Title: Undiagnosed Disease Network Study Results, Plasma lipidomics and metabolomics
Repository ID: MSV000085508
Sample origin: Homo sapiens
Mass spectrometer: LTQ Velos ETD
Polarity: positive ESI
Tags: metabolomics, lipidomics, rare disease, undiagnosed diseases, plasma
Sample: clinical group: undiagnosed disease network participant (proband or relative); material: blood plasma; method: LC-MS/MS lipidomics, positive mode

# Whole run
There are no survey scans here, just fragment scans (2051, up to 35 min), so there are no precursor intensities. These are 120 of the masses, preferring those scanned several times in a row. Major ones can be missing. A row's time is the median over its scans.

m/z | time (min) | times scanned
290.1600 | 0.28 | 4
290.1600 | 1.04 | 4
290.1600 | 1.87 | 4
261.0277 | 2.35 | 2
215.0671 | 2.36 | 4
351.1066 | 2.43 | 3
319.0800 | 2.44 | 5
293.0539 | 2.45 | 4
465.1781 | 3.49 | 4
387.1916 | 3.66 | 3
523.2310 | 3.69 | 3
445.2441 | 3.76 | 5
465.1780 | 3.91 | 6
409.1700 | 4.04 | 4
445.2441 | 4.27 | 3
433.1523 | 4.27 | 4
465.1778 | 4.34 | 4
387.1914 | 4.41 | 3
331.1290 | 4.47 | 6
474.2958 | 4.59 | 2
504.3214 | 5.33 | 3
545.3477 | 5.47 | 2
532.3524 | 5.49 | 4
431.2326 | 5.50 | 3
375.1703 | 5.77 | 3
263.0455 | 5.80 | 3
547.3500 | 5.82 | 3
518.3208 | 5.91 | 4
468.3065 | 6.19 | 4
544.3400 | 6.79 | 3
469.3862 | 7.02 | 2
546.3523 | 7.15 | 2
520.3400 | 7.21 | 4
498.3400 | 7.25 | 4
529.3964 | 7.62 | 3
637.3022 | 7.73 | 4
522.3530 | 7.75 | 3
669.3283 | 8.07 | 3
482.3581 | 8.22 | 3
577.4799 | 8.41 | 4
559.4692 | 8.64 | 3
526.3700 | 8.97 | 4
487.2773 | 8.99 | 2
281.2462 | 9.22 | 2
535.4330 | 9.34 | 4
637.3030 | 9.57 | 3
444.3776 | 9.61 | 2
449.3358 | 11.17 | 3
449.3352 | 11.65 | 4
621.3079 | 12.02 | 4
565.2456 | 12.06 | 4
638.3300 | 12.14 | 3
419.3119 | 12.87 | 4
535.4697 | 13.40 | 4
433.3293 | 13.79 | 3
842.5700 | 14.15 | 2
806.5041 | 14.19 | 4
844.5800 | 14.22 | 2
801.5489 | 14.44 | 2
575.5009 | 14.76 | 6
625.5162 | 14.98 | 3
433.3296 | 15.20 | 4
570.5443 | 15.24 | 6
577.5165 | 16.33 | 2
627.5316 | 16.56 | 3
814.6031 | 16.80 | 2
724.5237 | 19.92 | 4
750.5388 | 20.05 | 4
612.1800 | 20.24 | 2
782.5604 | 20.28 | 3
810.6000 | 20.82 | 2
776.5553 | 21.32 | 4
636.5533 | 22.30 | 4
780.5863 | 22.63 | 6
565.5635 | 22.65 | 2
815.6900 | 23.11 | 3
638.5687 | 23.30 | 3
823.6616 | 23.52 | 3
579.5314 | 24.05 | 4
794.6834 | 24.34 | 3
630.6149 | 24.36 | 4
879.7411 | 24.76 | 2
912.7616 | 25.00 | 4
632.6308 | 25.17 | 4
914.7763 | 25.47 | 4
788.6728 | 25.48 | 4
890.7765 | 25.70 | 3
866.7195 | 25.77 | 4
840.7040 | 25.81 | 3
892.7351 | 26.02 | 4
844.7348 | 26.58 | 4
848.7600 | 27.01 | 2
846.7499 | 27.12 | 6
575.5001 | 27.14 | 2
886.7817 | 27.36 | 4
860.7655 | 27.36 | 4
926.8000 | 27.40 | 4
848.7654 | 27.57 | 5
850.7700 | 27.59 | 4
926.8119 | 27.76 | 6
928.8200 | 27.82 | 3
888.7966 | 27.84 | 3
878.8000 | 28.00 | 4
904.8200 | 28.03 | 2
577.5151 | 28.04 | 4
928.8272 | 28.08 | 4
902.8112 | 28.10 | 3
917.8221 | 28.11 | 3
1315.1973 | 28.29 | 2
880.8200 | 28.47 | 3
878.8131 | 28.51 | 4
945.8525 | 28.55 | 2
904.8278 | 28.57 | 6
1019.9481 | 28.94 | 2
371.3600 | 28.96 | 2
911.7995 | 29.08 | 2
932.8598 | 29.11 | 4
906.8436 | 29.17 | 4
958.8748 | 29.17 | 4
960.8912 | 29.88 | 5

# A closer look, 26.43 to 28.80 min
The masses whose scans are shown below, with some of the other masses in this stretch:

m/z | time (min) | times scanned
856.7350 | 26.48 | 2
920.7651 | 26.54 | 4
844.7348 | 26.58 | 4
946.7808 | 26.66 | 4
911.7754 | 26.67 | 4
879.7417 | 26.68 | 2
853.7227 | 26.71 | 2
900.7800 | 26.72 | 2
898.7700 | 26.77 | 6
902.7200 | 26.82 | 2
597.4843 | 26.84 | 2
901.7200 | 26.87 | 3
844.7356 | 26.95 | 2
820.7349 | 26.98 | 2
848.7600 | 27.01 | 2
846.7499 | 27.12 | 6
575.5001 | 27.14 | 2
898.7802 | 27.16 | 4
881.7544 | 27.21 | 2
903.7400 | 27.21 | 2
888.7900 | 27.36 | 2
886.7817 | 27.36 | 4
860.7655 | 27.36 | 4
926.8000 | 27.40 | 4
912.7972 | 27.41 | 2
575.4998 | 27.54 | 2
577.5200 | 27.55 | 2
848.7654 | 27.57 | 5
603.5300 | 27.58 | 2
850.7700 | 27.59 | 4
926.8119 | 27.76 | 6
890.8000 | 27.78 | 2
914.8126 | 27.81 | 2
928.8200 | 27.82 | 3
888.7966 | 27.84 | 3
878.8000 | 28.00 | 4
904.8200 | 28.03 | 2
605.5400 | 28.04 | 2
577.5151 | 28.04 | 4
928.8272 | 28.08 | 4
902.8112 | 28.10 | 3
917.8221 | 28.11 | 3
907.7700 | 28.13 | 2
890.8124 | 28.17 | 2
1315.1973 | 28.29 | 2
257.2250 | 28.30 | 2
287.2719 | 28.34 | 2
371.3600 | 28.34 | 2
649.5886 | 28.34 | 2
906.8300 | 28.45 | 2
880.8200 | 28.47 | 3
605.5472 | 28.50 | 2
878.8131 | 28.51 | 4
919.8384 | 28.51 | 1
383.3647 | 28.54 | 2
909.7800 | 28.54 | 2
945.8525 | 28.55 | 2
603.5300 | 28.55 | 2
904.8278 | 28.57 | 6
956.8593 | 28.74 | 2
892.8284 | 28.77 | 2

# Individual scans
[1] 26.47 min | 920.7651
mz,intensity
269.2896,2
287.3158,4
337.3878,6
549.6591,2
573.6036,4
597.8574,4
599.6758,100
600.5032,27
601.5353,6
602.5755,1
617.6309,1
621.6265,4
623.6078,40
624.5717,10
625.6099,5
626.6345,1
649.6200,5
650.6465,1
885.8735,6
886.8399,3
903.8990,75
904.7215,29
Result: Best ion formula, uncertain: C59H102NO6+.

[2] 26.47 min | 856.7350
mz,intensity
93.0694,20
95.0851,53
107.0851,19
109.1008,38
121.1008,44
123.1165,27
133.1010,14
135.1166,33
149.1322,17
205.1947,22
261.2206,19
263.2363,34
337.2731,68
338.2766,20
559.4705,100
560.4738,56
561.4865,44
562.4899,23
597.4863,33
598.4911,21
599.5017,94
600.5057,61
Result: Lipid: TG 51:5 (C54H94O6, [M+NH4]+).
Fragment ions: 599.5017 C39H67O4+; 597.4863 C39H65O4+; 561.4865 C36H65O4+; 559.4705 C36H63O4+; 337.2731 C21H37O3+; 263.2363 C18H31O+; 261.2206 C18H29O+; 205.1947 C15H25+; 149.1322 C11H17+; 135.1166 C10H15+; 133.1010 C10H13+; 123.1165 C9H15+; 121.1008 C9H13+; 109.1008 C8H13+; 107.0851 C8H11+; 95.0851 C7H11+; 93.0694 C7H9+

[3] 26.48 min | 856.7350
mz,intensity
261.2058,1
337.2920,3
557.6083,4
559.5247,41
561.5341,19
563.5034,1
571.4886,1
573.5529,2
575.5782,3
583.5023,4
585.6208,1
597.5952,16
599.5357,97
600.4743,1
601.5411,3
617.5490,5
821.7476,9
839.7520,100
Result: Best ion formula, uncertain: C54H98NO6+.

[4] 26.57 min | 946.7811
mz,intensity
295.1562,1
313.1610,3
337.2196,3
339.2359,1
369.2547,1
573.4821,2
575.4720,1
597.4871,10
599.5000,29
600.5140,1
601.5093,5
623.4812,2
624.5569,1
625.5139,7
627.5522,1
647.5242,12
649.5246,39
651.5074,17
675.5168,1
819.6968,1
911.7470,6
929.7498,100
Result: The ion is C61H104NO6+.

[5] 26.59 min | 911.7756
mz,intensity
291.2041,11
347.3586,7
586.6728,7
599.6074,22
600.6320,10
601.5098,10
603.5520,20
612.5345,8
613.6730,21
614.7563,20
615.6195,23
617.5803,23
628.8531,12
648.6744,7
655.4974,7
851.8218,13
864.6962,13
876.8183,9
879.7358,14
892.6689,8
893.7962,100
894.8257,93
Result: Best ion formula, uncertain: C57H103N2O6+. Another ion of the same compound would help confirm this.

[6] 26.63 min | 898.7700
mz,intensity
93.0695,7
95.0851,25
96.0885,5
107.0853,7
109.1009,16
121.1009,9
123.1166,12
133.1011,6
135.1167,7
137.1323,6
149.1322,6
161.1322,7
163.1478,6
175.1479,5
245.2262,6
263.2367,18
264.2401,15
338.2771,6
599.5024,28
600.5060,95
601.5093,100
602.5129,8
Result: The ion is C57H102NO6+. The selected precursor is its M+2 isotope peak.

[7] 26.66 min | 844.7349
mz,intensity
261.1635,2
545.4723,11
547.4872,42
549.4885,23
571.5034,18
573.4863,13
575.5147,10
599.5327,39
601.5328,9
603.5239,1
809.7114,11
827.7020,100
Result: The ion is C53H98NO6+.

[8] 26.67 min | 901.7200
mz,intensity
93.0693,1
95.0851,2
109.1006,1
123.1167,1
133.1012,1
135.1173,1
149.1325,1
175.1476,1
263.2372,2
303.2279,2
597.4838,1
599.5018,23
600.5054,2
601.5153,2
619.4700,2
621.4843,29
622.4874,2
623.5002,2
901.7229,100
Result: Best ion formula, uncertain: C57H98NaO6+.
Fragment ions: 901.7229 C57H98NaO6+ precursor; 601.5153 C37H70NaO4+; 599.5018 C39H67O4+; 303.2279 C18H32NaO2+; 263.2372 C18H31O+; 95.0851 C7H11+

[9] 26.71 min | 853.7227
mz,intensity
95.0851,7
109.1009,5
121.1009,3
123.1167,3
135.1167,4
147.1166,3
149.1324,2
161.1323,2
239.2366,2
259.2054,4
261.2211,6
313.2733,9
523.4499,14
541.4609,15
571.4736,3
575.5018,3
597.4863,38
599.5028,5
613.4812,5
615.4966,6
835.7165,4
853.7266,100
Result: Best ion formula, uncertain: C55H97O6+. Confidence 0.69.
Fragment ions: 853.7266 C55H97O6+ precursor; 835.7165 C55H95O5+ (H2O lost); 615.4966 C39H67O5+; 613.4812 C39H65O5+; 599.5028 C39H67O4+; 597.4863 C39H65O4+; 575.5018 C37H67O4+; 541.4609 C36H61O3+; 523.4499 C36H59O2+; 313.2733 C19H37O3+; 261.2211 C18H29O+; 259.2054 C18H27O+; 239.2366 C16H31O+; 161.1323 C12H17+; 149.1324 C11H17+; 147.1166 C11H15+; 135.1167 C10H15+; 123.1167 C9H15+; 121.1009 C9H13+; 109.1009 C8H13+; 95.0851 C7H11+

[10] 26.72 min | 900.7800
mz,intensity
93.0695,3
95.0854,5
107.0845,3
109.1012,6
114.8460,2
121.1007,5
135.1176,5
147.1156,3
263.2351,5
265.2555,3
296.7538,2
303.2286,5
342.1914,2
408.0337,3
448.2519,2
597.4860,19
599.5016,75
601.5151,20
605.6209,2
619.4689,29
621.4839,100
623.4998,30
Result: By mass alone: 121.1007 C9H13+, 109.1012 C8H13+, 95.0854 C7H11+. Formula: undetermined. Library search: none.

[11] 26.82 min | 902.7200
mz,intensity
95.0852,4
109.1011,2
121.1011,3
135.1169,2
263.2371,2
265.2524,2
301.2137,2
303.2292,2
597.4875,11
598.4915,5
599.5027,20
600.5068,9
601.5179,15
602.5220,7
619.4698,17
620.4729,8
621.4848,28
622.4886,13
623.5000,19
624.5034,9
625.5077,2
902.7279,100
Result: By mass alone: 135.1169 C10H15+, 121.1011 C9H13+, 109.1011 C8H13+, 95.0852 C7H11+. Formula: undetermined. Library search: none.

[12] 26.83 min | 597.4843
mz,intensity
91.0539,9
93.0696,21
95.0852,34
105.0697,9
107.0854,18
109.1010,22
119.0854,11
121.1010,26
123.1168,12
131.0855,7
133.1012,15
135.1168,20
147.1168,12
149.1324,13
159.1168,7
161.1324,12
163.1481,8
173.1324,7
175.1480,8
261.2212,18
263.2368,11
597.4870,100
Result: The ion is C39H65O4+. Confidence 0.99. Class: Glycerolipids.
Fragment ions: 597.4870 C39H65O4+ precursor; 263.2368 C18H31O+; 261.2212 C18H29O+; 175.1480 C13H19+; 173.1324 C13H17+; 163.1481 C12H19+; 161.1324 C12H17+; 159.1168 C12H15+; 149.1324 C11H17+; 147.1168 C11H15+; 135.1168 C10H15+; 133.1012 C10H13+; 131.0855 C10H11+; 123.1168 C9H15+; 121.1010 C9H13+; 119.0854 C9H11+; 109.1010 C8H13+; 107.0854 C8H11+; 105.0697 C8H9+; 95.0852 C7H11+; 93.0696 C7H9+; 91.0539 C7H7+

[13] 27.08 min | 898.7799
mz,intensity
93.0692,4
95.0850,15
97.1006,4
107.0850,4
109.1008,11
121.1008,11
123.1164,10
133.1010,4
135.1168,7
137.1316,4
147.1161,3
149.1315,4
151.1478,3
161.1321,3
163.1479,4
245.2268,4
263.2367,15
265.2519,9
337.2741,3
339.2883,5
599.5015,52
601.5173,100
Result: Level 3: TG 54:5 | C57H100O6 | [M+NH4]+.
Fragment ions: 601.5173 C39H69O4+; 599.5015 C39H67O4+; 339.2883 C21H39O3+; 265.2519 C18H33O+; 263.2367 C18H31O+; 137.1316 C10H17+; 135.1168 C10H15+; 123.1164 C9H15+; 121.1008 C9H13+; 109.1008 C8H13+; 107.0850 C8H11+; 95.0850 C7H11+

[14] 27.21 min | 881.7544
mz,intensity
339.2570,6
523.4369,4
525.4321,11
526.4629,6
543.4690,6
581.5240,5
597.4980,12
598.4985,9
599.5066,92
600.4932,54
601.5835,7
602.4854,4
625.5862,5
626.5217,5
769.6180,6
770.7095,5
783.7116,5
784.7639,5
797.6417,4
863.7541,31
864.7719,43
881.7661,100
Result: Appears at about the same time as scan 13, and together they fit one molecule, C57H100O6, as [M+NH4]+ there and [M+H]+ here. The ion is then C57H101O6+.

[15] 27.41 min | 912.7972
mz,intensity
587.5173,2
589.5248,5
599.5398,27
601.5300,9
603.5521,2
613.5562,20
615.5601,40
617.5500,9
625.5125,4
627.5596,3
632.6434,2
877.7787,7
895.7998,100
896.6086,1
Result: The ion is C58H106NO6+.

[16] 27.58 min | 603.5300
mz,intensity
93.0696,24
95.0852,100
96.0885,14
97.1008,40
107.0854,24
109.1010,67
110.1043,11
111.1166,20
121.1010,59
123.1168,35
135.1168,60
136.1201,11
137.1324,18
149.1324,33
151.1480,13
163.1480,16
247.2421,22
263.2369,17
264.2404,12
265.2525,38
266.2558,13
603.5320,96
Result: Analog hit: DG 34:1 | [M+H-H2O]+ | delta +26.0157 | +C2H2. That gives C39H71O4+. Treat the relationship as a lead only.
Fragment ions: 603.5320 C39H71O4+ precursor; 265.2525 C18H33O+; 247.2421 C18H31+; 163.1480 C12H19+; 151.1480 C11H19+; 149.1324 C11H17+; 137.1324 C10H17+; 135.1168 C10H15+; 123.1168 C9H15+; 121.1010 C9H13+; 111.1166 C8H15+; 109.1010 C8H13+; 107.0854 C8H11+; 97.1008 C7H13+; 95.0852 C7H11+; 93.0696 C7H9+

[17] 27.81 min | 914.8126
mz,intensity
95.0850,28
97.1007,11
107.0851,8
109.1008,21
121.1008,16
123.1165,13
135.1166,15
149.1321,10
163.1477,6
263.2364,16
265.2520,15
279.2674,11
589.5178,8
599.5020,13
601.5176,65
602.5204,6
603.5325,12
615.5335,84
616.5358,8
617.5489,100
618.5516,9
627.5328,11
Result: triacylglycerol; TG 55:4; C58H104O6; [M+NH4]+.
Fragment ions: 627.5328 C41H71O4+; 617.5489 C40H73O4+; 615.5335 C40H71O4+; 603.5325 C39H71O4+; 601.5176 C39H69O4+; 599.5020 C39H67O4+; 589.5178 C38H69O4+; 279.2674 C19H35O+; 265.2520 C18H33O+; 263.2364 C18H31O+; 163.1477 C12H19+; 149.1321 C11H17+; 135.1166 C10H15+; 123.1165 C9H15+; 121.1008 C9H13+; 109.1008 C8H13+; 107.0851 C8H11+; 97.1007 C7H13+; 95.0850 C7H11+

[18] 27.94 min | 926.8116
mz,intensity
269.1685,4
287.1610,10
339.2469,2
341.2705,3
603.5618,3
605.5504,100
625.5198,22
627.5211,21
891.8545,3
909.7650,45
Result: The ion is C59H108NO6+. Confidence 0.98. Class: Glycerolipids.
Fragment ions: 627.5211 C40H69NO4+•; 605.5504 C39H73O4+

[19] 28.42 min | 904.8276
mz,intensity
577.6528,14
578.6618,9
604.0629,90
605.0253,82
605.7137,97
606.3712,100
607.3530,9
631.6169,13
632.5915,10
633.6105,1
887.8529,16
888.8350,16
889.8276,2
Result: Best ion formula, uncertain: C57H110NO6+. Much of the strong signal is not assigned to this ion.

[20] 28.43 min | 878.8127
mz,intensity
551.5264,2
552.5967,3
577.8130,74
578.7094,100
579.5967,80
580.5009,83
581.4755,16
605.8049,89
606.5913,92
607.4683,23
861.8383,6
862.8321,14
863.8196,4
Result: Best ion formula, uncertain: C55H108NO6+.

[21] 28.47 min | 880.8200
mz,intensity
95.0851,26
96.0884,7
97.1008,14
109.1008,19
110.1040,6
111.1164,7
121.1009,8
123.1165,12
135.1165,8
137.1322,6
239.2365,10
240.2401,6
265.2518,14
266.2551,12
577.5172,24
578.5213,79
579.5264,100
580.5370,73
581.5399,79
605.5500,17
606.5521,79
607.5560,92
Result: The ion is C55H108NO6+. The selected precursor is its M+2 isotope peak.

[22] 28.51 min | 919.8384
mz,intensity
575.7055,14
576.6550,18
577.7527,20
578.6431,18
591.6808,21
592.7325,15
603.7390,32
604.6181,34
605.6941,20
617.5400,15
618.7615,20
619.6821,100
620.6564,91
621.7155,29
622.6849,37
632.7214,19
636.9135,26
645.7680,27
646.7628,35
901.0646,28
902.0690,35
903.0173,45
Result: Best ion formula, uncertain: C57H111N2O6+. Another ion of the same compound would help confirm this.

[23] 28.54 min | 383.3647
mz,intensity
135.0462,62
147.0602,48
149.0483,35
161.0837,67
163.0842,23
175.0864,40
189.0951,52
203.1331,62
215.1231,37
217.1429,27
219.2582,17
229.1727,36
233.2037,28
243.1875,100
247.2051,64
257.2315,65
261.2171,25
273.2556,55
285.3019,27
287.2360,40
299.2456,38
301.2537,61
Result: The ion is C28H47+. A better scan would help confirm this. Much of the strong signal is not assigned to this ion.

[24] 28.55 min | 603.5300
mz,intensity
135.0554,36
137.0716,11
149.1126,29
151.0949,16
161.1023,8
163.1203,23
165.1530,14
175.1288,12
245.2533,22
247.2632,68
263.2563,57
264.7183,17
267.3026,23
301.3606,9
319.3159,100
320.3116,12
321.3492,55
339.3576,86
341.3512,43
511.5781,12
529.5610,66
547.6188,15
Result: The ion is C39H71O4+. A better scan would help confirm this.

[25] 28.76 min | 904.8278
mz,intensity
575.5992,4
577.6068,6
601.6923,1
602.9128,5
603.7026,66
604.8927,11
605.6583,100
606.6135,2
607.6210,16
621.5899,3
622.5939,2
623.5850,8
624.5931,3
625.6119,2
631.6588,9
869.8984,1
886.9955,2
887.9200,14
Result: Best ion formula, uncertain: C57H110NO6+. A better scan would help confirm this.

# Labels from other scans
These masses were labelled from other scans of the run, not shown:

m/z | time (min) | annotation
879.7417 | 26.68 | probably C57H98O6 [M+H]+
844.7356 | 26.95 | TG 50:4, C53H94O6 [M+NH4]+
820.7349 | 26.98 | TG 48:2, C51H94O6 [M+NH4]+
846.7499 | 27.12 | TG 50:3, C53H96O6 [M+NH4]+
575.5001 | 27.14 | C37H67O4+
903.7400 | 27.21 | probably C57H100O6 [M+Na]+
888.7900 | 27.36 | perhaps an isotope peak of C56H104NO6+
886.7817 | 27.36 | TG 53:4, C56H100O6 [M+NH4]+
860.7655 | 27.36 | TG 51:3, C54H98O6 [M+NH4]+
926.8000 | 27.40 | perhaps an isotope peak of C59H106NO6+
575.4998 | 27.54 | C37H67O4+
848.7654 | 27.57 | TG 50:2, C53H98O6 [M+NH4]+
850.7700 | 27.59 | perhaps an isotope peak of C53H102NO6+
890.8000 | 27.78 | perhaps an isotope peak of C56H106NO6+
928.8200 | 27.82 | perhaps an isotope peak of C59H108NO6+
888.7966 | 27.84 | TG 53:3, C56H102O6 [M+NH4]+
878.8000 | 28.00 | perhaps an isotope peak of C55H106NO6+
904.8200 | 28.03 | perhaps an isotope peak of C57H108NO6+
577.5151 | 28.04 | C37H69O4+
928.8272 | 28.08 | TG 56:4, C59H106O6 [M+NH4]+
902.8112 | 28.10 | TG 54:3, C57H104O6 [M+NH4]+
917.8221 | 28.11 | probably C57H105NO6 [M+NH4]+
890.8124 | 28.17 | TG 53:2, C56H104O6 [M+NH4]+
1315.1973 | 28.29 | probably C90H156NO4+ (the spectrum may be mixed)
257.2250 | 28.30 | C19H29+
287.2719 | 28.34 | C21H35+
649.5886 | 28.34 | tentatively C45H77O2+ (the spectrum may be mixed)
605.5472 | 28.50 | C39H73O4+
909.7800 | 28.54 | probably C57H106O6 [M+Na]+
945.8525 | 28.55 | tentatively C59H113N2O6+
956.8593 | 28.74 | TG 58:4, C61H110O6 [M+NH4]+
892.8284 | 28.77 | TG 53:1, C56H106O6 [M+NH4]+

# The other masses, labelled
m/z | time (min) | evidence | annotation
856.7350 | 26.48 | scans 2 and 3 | TG 51:5, C54H94O6 [M+NH4]+
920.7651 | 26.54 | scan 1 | tentatively C59H102NO6+
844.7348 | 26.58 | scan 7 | probably C53H98NO6+
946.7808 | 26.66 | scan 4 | probably C61H104NO6+
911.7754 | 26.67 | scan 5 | tentatively C57H103N2O6+
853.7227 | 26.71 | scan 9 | tentatively C55H97O6+
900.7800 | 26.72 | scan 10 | unassigned
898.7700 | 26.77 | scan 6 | perhaps an isotope peak of C57H102NO6+
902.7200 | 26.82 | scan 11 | unassigned
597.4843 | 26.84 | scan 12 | C39H65O4+
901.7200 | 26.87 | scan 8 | tentatively C57H98NaO6+
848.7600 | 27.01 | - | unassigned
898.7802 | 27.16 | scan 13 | TG 54:5, C57H100O6 [M+NH4]+
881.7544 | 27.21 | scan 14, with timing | probably [M+H]+ of the molecule that gives 898.7802 (TG 54:5)
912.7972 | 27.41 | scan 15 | probably C58H106NO6+
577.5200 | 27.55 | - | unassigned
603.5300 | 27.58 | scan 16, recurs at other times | C39H71O4+ (perhaps background, or a peak's tail)
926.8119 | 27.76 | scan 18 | C59H108NO6+
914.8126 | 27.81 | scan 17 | TG 55:4, C58H104O6 [M+NH4]+
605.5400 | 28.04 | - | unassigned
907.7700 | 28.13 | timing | probably [M+Na]+ of the molecule that gives 902.8112 (TG 54:3)
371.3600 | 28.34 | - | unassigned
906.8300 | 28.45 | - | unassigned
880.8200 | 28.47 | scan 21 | perhaps an isotope peak of C55H108NO6+
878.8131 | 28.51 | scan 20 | tentatively C55H108NO6+
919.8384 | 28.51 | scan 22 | tentatively C57H111N2O6+
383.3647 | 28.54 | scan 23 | probably C28H47+ (the spectrum may be mixed)
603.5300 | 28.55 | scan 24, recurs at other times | probably C39H71O4+ (perhaps background, or a peak's tail)
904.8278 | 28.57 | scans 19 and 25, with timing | probably [M+NH4]+ of the molecule that gives 909.7800 (C57H106O6)

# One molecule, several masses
- At 27.16 min, 2 masses probably come from one molecule, TG 54:5 (C57H100O6): 898.7802 [M+NH4]+ and 881.7544 [M+H]+.
- At 28.10 min, 2 masses probably come from one molecule, TG 54:3 (C57H104O6): 902.8112 [M+NH4]+ and 907.7700 [M+Na]+.
- At 28.54 min, 2 masses probably come from one molecule, C57H106O6: 909.7800 [M+Na]+ and 904.8278 [M+NH4]+.